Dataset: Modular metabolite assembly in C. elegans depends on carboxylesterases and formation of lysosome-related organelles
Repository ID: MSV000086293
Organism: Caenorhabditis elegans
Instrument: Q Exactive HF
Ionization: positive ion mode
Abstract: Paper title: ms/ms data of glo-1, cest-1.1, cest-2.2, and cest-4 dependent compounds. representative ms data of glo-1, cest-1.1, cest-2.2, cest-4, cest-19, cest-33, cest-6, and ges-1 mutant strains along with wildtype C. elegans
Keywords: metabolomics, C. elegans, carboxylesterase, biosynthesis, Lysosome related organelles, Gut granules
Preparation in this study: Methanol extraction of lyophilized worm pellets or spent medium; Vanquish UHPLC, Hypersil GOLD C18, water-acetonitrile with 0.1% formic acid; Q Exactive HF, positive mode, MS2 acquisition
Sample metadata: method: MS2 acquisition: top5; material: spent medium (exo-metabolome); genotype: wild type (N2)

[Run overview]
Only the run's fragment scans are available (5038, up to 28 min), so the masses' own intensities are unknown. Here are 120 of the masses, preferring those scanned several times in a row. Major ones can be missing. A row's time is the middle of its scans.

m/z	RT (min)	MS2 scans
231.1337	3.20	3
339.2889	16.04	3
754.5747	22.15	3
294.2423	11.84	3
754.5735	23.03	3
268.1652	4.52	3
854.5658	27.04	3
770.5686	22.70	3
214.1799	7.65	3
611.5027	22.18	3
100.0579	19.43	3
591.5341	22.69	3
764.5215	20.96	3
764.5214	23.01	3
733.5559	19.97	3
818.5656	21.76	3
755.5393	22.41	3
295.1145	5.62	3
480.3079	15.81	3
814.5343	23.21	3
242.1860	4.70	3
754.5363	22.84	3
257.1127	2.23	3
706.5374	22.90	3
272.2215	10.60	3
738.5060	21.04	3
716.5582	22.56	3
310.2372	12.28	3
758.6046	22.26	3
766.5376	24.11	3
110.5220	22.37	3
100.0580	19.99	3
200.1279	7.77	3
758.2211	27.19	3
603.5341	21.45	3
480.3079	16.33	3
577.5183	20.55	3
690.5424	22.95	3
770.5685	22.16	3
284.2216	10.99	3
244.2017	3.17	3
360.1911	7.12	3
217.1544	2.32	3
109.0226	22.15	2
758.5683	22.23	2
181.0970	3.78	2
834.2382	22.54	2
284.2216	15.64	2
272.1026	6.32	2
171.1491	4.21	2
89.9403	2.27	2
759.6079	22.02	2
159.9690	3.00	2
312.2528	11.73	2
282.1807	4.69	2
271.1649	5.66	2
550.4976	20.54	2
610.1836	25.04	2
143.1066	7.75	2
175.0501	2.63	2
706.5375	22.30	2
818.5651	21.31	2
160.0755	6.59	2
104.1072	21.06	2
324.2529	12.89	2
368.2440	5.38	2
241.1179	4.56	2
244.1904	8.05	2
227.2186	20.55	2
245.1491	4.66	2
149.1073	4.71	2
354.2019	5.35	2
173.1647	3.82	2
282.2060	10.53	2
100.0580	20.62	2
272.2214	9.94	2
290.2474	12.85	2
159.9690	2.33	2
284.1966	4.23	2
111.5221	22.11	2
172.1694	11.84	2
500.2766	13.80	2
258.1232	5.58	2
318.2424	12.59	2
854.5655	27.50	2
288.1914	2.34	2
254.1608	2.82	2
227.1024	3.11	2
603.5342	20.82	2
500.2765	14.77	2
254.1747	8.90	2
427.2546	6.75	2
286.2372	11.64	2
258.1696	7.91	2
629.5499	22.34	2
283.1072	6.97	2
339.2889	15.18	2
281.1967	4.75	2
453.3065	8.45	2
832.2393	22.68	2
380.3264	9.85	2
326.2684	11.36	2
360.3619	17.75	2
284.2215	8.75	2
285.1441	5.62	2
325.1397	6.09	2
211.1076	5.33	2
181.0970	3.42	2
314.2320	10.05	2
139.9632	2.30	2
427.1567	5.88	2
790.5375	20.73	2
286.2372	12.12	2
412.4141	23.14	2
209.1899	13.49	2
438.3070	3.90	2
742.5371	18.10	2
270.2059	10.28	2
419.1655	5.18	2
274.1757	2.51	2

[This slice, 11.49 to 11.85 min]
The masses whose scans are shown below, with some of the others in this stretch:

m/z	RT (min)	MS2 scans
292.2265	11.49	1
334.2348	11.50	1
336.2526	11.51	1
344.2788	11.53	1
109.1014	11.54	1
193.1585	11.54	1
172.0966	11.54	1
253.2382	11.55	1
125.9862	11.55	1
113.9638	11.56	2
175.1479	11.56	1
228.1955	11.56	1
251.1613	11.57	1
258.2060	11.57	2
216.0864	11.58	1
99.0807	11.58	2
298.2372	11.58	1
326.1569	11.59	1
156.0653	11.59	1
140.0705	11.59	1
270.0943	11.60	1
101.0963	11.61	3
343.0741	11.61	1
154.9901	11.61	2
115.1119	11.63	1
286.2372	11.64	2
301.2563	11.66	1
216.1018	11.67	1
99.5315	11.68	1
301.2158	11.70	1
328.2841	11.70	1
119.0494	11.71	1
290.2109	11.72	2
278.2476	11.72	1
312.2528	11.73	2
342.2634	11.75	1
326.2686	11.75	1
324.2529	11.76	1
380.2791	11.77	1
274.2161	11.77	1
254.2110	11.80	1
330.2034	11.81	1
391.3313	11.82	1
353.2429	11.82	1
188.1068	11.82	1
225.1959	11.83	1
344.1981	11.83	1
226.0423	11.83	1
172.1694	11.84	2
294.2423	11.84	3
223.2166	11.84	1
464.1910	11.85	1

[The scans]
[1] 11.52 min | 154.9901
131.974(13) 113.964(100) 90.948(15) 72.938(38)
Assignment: Likely inorganic or metal-containing ion.

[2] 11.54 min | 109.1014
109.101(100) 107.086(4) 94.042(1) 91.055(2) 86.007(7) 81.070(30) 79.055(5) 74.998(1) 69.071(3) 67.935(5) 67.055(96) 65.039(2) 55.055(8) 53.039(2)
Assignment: Composition C8H13+; not identified further.
Peak formulas, by exact mass:
109.101 = precursor
81.070 = C6H9+ loss of C2H4
79.055 = C6H7+ loss of C2H6
67.055 = C5H7+ loss of C3H6
55.055 = C4H7+ loss of C4H6

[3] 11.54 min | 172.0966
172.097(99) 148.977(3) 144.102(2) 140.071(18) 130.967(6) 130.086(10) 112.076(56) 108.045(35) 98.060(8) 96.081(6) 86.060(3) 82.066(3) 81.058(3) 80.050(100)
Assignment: Composition C8H14NO3+; not identified further. Class: Carboxylic acids and derivatives.
Peak formulas, by exact mass:
172.097 = precursor
140.071 = C7H10NO2+ loss of CH4O
130.086 = C6H12NO2+ loss of C2H2O
112.076 = C6H10NO+ loss of C2H4O2
108.045 = C6H6NO+
98.060 = C5H8NO+ loss of C3H6O2
96.081 = C6H10N+ loss of C2H4O3
80.050 = C5H6N+ loss of C3H8O3

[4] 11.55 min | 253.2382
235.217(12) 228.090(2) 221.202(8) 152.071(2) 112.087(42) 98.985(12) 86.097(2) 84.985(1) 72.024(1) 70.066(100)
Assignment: Ion formula probably C14H29N4+.
Peak formulas, by exact mass:
112.087 = C5H10N3+
70.066 = C4H8N+

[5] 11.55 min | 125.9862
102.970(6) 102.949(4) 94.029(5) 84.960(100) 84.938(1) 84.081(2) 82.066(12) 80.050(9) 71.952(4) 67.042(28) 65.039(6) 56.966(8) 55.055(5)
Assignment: Not annotated.

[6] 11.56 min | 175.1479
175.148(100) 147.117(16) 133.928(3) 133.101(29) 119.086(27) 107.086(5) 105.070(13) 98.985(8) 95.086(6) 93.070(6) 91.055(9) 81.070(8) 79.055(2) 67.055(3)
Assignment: Composition C13H19+; not identified further.
Structure candidates for C13H20O [M+H-H2O]+, most likely first:
0.12 2,5,5-trimethyl-1,3,6,7-tetrahydronaphthalen-2-ol, CC1(O)CC=C2C(=CCCC2(C)C)C1
0.03 CC1=CC2=CC(O)CC(C)(C)C2CC1 (in silico)
0.85 not listed
Peak formulas, by exact mass:
175.148 = precursor
147.117 = C11H15+ loss of C2H4
133.101 = C10H13+ loss of C3H6
119.086 = C9H11+ loss of C4H8
107.086 = C8H11+ loss of C5H8
105.070 = C8H9+ loss of C5H10
95.086 = C7H11+ loss of C6H8
93.070 = C7H9+ loss of C6H10
91.055 = C7H7+ loss of C6H12
81.070 = C6H9+ loss of C7H10
79.055 = C6H7+ loss of C7H12
67.055 = C5H7+

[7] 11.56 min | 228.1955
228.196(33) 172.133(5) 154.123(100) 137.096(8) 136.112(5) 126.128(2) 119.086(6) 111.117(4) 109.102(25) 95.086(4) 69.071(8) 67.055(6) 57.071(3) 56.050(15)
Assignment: C13H26NO2+; most likely C13H25NO2 as [M+H]+. No structure assigned. Class: Carboxylic acids and derivatives.
Peak formulas, by exact mass:
228.196 = precursor
172.133 = C9H18NO2+ loss of C4H8
154.123 = C9H16NO+ loss of C4H10O
119.086 = C9H11+
111.117 = C8H15+
109.102 = C8H13+
69.071 = C5H9+
67.055 = C5H7+
56.050 = C3H6N+

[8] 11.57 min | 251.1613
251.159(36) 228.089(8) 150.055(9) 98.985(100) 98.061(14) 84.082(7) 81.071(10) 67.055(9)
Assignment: Fragments with one fitting formula: 81.071 C6H9+, 67.055 C5H7+.

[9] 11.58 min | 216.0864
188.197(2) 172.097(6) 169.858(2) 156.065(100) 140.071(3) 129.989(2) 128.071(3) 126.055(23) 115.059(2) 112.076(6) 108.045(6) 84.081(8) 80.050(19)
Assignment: C9H14NO5+; most likely C9H13NO5 as [M+H]+. No structure assigned. Class: Carboxylic acids and derivatives.
Peak formulas, by exact mass:
172.097 = C8H14NO3+ loss of CO2
156.065 = C7H10NO3+ loss of C2H4O2
126.055 = C6H8NO2+ loss of C3H6O3
112.076 = C6H10NO+
108.045 = C6H6NO+
84.081 = C5H10N+
80.050 = C5H6N+

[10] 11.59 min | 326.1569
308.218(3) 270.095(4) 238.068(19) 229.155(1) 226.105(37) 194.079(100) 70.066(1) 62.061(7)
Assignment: Ion formula probably C14H25NNaO6+.
Peak formulas, by exact mass:
238.068 = C9H13NNaO5+ loss of C5H12O
226.105 = C9H17NNaO4+
194.079 = C8H13NNaO3+
62.061 = C2H8NO+

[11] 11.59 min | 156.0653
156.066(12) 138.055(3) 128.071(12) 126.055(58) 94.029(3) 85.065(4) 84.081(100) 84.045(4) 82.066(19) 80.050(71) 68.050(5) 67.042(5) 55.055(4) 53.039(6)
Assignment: Composition C7H10NO3+; not identified further.
Peak formulas, by exact mass:
156.066 = precursor
128.071 = C6H10NO2+ loss of CO
126.055 = C6H8NO2+ loss of CH2O
85.065 = C5H9O+ loss of C2HNO2
84.081 = C5H10N+ loss of C2O3
82.066 = C5H8N+ loss of C2H2O3
80.050 = C5H6N+ loss of C2H4O3
68.050 = C4H6N+ loss of C3H4O3
53.039 = C4H5+

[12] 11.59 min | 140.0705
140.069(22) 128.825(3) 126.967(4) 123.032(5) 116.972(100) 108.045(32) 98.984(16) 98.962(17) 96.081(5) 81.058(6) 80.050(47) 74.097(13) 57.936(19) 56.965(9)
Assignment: Ion formula probably C7H10NO2+. Some main peaks are unassigned, so the spectrum may be mixed.

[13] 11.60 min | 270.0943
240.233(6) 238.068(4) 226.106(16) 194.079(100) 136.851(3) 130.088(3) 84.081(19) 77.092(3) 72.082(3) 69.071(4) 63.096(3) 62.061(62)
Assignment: Mass differences fit CO2 to 226.106. Fragments with one fitting formula: 84.081 C5H10N+.

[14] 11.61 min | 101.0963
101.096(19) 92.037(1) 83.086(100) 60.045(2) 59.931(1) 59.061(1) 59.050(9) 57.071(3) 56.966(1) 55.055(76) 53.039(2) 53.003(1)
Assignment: C6H13O+; most likely C6H12O as [M+H]+. No structure assigned.
Structure candidates for C6H12O [M+H]+, most likely first:
0.12 Ethyl isopropyl ketone, CCC(=O)C(C)C
0.03 Methyl isobutyl ketone, CC(=O)CC(C)C
0.85 not listed
Peak formulas, by exact mass:
101.096 = precursor
83.086 = C6H11+ loss of H2O
59.050 = C3H7O+ loss of C3H6
55.055 = C4H7+ loss of C2H6O

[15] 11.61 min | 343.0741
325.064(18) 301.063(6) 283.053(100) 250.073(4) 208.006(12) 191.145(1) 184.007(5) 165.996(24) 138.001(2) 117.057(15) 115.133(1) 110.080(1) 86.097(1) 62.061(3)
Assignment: C17H15N2O4S+; most likely C17H14N2O4S as [M+H]+. No structure assigned.

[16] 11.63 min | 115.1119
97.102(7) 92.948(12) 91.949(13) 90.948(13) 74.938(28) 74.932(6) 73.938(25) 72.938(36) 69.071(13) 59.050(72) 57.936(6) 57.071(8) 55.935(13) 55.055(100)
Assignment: C7H15O+; most likely C7H14O as [M+H]+. No structure assigned.
Structure candidates for C7H14O [M+H]+, most likely first:
0.20 5-Methyl-2-hexanone, CC(=O)CCC(C)C
0.09 Heptanal, CCCCCCC=O
0.06 4-methyl-2-hexanone, CCC(C)CC(C)=O
0.05 3-Heptanone, CCCCC(=O)CC
0.03 5-Methylhexan-3-one, CCC(=O)CC(C)C
0.57 not listed
Peak formulas, by exact mass:
97.102 = C7H13+ loss of H2O
69.071 = C5H9+ loss of C2H6O
59.050 = C3H7O+ loss of C4H8
57.071 = C4H9+ loss of C3H6O
55.055 = C4H7+ loss of C3H8O

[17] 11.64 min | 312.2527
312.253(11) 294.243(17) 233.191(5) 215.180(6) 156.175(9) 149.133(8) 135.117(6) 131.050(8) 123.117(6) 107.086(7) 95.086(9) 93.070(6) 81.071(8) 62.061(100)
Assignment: A weak lead: NAE 16:2;O, C18H33NO3, [M+H]+.
Peak formulas, by exact mass:
312.253 = precursor
233.191 = C16H25O+
215.180 = C16H23+
156.175 = C10H22N+
149.133 = C11H17+
135.117 = C10H15+
131.050 = C9H7O+
123.117 = C9H15+
107.086 = C8H11+
95.086 = C7H11+
93.070 = C7H9+
81.071 = C6H9+
62.061 = C2H8NO+

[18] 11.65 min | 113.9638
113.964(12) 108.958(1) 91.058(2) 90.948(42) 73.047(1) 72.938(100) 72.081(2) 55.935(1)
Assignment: Reads as iron adduct ion (FeC2H4NO+).

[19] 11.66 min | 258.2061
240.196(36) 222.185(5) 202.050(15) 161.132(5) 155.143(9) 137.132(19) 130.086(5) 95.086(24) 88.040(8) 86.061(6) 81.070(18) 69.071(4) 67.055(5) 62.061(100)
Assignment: A weak lead: NAE 12:1;O, C14H27NO3, [M+H]+.
Peak formulas, by exact mass:
240.196 = C14H26NO2+ loss of H2O
222.185 = C14H24NO+ loss of 2 H2O
161.132 = C12H17+
155.143 = C10H19O+
137.132 = C10H17+
130.086 = C6H12NO2+
95.086 = C7H11+
88.040 = C3H6NO2+
86.061 = C4H8NO+
81.070 = C6H9+
67.055 = C5H7+
62.061 = C2H8NO+

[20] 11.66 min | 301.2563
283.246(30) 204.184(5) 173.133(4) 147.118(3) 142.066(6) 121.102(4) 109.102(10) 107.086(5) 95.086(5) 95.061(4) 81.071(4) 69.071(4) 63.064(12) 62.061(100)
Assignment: Mass differences fit H2O to 283.246. Fragments with one fitting formula: 95.086 C7H11+.

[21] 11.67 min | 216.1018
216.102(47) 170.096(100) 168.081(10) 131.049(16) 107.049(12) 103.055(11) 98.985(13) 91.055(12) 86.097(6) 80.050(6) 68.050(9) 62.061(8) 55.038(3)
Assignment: 3-phenyl-2-pyrrolylpropanoic acid, C13H13NO2, [M+H]+, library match (level 2). SMILES O=C(O)C(Cc1ccccc1)n1cccc1.
Peak formulas, by exact mass:
216.102 = precursor
170.096 = C12H12N+ loss of CH2O2
168.081 = C12H10N+ loss of CH4O2
131.049 = C9H7O+ loss of C4H7NO
107.049 = C7H7O+
103.055 = C8H7+
91.055 = C7H7+ benzyl/tropylium
80.050 = C5H6N+
68.050 = C4H6N+ (*n1cccc1)

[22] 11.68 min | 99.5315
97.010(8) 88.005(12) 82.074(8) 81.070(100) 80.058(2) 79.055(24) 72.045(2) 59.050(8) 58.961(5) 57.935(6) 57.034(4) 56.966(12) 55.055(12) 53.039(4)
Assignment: Not annotated.

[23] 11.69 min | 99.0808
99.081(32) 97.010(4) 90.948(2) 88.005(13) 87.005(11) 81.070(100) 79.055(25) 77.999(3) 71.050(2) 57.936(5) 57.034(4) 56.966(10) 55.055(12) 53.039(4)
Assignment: Composition C6H11O+; not identified further. May be an in-source fragment.
Peak formulas, by exact mass:
99.081 = precursor
81.070 = C6H9+ loss of H2O
57.034 = C3H5O+ loss of C3H6
55.055 = C4H7+ loss of C2H4O
53.039 = C4H5+ loss of C2H6O

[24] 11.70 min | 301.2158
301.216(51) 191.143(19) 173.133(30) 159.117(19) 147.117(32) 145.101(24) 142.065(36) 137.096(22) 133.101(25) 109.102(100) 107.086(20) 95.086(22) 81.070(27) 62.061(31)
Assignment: Composition C20H29O2+; not identified further.
Peak formulas, by exact mass:
301.216 = precursor
191.143 = C13H19O+
173.133 = C13H17+
159.117 = C12H15+
147.117 = C11H15+
145.101 = C11H13+
137.096 = C9H13O+
133.101 = C10H13+
109.102 = C8H13+
107.086 = C8H11+
95.086 = C7H11+
81.070 = C6H9+

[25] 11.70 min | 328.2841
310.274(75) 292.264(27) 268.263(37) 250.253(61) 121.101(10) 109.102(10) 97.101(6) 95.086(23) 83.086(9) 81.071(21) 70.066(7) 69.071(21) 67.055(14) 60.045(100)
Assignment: A weak lead: Cer 19:1;O2, C19H37NO3, [M+H]+.
Peak formulas, by exact mass:
310.274 = C19H36NO2+ loss of H2O
292.264 = C19H34NO+ loss of 2 H2O
268.263 = C17H34NO+ loss of C2H4O2
250.253 = C17H32N+ loss of C2H6O3
121.101 = C9H13+
109.102 = C8H13+
97.101 = C7H13+
95.086 = C7H11+
83.086 = C6H11+
81.071 = C6H9+
70.066 = C4H8N+
69.071 = C5H9+
67.055 = C5H7+
60.045 = C2H6NO+

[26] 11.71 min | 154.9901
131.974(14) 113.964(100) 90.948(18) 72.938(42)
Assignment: Likely inorganic or metal-containing ion.

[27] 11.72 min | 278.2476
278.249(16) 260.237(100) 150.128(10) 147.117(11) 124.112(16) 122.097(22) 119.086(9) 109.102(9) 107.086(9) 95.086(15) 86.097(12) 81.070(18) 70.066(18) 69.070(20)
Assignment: C18H32NO+; most likely C18H31NO as [M+H]+. No structure assigned.
Structure candidates for C18H31NO [M+H]+, most likely first:
0.11 CCC=CC1C=CC2CCCC2C1CCC(O)C(C)N
0.11 Lepadin B, CCCCC=CC=CC1CCCC2NC(C)C(O)CC12
0.78 not listed
Peak formulas, by exact mass:
278.249 = precursor
260.237 = C18H30N+ loss of H2O
150.128 = C10H16N+
147.117 = C11H15+
124.112 = C8H14N+
122.097 = C8H12N+
119.086 = C9H11+
109.102 = C8H13+
107.086 = C8H11+
95.086 = C7H11+
86.097 = C5H12N+
81.070 = C6H9+
70.066 = C4H8N+
69.070 = C5H9+

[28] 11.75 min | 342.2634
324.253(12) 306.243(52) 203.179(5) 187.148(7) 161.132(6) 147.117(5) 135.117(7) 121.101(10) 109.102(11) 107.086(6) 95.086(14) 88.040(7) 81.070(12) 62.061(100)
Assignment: Composition C19H36NO4+; not identified further.
Peak formulas, by exact mass:
324.253 = C19H34NO3+ loss of H2O
306.243 = C19H32NO2+ loss of 2 H2O
187.148 = C14H19+
161.132 = C12H17+
147.117 = C11H15+
135.117 = C10H15+
121.101 = C9H13+
109.102 = C8H13+
107.086 = C8H11+
95.086 = C7H11+
88.040 = C3H6NO2+
81.070 = C6H9+
62.061 = C2H8NO+

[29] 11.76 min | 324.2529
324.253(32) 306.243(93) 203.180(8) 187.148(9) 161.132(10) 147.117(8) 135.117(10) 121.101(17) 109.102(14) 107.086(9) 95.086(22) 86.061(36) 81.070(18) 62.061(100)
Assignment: Composition C19H34NO3+; not identified further.
Peak formulas, by exact mass:
324.253 = precursor
203.180 = C15H23+
161.132 = C12H17+
147.117 = C11H15+
135.117 = C10H15+
121.101 = C9H13+
109.102 = C8H13+
107.086 = C8H11+
95.086 = C7H11+
86.061 = C4H8NO+
81.070 = C6H9+
62.061 = C2H8NO+

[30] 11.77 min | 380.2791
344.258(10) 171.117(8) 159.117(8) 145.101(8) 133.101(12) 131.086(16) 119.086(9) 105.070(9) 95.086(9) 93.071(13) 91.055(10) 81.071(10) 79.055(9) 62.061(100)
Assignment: C22H38NO4+; most likely C22H37NO4 as [M+H]+. No structure assigned.
Peak formulas, by exact mass:
171.117 = C13H15+
159.117 = C12H15+
145.101 = C11H13+
133.101 = C10H13+
131.086 = C10H11+
119.086 = C9H11+
105.070 = C8H9+
95.086 = C7H11+
93.071 = C7H9+
91.055 = C7H7+
81.071 = C6H9+
79.055 = C6H7+
62.061 = C2H8NO+

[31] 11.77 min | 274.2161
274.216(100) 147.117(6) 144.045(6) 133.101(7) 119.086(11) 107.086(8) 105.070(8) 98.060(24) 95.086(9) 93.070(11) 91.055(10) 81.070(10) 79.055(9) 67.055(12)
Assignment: Composition C18H28NO+; not identified further.
Peak formulas, by exact mass:
274.216 = precursor
147.117 = C11H15+
133.101 = C10H13+
119.086 = C9H11+
107.086 = C8H11+
105.070 = C8H9+
98.060 = C5H8NO+
95.086 = C7H11+
93.070 = C7H9+
91.055 = C7H7+
81.070 = C6H9+
79.055 = C6H7+
67.055 = C5H7+

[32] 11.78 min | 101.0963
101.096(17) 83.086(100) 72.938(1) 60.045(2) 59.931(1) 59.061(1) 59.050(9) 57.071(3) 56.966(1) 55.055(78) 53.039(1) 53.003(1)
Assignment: C6H13O+; most likely C6H12O as [M+H]+. No structure assigned.
Structure candidates for C6H12O [M+H]+, most likely first:
0.12 Ethyl isopropyl ketone, CCC(=O)C(C)C
0.03 Methyl isobutyl ketone, CC(=O)CC(C)C
0.85 not listed
Peak formulas, by exact mass:
101.096 = precursor
83.086 = C6H11+ loss of H2O
59.050 = C3H7O+ loss of C3H6
55.055 = C4H7+ loss of C2H6O

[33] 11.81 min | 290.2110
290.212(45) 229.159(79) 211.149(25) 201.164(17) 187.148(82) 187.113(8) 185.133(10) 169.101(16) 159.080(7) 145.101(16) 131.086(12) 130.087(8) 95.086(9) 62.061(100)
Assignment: Composition C18H28NO2+; not identified further.
Peak formulas, by exact mass:
290.212 = precursor
229.159 = C16H21O+ loss of C2H7NO
211.149 = C16H19+
201.164 = C15H21+ loss of C3H7NO2
187.148 = C14H19+
187.113 = C13H15O+
185.133 = C14H17+
159.080 = C11H11O+
145.101 = C11H13+
131.086 = C10H11+
130.087 = C6H12NO2+
95.086 = C7H11+
62.061 = C2H8NO+

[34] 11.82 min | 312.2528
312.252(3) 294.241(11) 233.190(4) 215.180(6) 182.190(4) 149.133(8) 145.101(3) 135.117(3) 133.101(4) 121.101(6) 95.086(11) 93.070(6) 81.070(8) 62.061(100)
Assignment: A weak lead: NAE 16:2;O, C18H33NO3, [M+H]+.
Peak formulas, by exact mass:
312.252 = precursor
215.180 = C16H23+
182.190 = C12H24N+
149.133 = C11H17+
133.101 = C10H13+
121.101 = C9H13+
95.086 = C7H11+
93.070 = C7H9+
81.070 = C6H9+
62.061 = C2H8NO+

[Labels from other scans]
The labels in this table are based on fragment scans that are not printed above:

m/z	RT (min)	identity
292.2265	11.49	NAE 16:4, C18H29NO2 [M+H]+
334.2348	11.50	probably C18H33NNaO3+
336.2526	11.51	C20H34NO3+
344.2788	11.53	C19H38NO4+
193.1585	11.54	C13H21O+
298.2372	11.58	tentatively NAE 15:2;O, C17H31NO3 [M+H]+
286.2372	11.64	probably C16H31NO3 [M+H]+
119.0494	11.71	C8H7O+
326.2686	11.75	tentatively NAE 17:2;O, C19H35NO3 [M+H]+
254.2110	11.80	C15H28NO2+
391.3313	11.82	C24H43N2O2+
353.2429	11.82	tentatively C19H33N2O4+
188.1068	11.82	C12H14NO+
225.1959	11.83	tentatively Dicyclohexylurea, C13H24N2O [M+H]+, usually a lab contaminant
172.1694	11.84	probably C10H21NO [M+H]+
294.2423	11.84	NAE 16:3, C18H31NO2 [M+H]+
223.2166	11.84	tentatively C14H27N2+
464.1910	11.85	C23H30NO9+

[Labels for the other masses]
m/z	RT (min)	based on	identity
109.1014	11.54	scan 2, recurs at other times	C8H13+ (perhaps background, or a peak's tail)
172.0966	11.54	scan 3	C8H14NO3+
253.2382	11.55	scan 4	tentatively C14H29N4+
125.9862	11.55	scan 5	not assigned
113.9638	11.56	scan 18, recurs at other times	probably an iron adduct ion (perhaps background, or a peak's tail)
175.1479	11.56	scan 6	C13H19+
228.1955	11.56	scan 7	probably C13H25NO2 [M+H]+
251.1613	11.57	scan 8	not assigned
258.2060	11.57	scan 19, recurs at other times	tentatively NAE 12:1;O, C14H27NO3 [M+H]+ (perhaps background, or a peak's tail)
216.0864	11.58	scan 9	probably C9H13NO5 [M+H]+
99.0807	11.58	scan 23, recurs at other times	C6H11O+ (perhaps background, or a peak's tail)
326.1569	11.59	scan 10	tentatively C14H25NNaO6+
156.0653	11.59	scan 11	C7H10NO3+
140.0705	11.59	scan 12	tentatively C7H10NO2+ (the spectrum may be mixed)
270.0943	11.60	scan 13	not assigned
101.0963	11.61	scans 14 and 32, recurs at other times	probably C6H12O [M+H]+ (perhaps background, or a peak's tail)
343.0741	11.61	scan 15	probably C17H14N2O4S [M+H]+
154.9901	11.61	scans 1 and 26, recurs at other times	probably an inorganic or metal-containing ion (perhaps background, or a peak's tail)
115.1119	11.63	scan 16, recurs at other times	probably C7H14O [M+H]+ (perhaps background, or a peak's tail)
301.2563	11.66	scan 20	not assigned
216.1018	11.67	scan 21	putatively 3-phenyl-2-pyrrolylpropanoic acid, C13H13NO2 [M+H]+
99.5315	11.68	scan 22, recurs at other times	not assigned (perhaps background, or a peak's tail)
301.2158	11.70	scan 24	C20H29O2+
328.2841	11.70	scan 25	tentatively Cer 19:1;O2, C19H37NO3 [M+H]+
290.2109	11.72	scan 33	C18H28NO2+
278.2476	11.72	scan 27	probably C18H31NO [M+H]+
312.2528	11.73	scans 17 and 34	tentatively NAE 16:2;O, C18H33NO3 [M+H]+
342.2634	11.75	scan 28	C19H36NO4+
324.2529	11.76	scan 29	C19H34NO3+
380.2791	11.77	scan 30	probably C22H37NO4 [M+H]+
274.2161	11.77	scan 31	C18H28NO+
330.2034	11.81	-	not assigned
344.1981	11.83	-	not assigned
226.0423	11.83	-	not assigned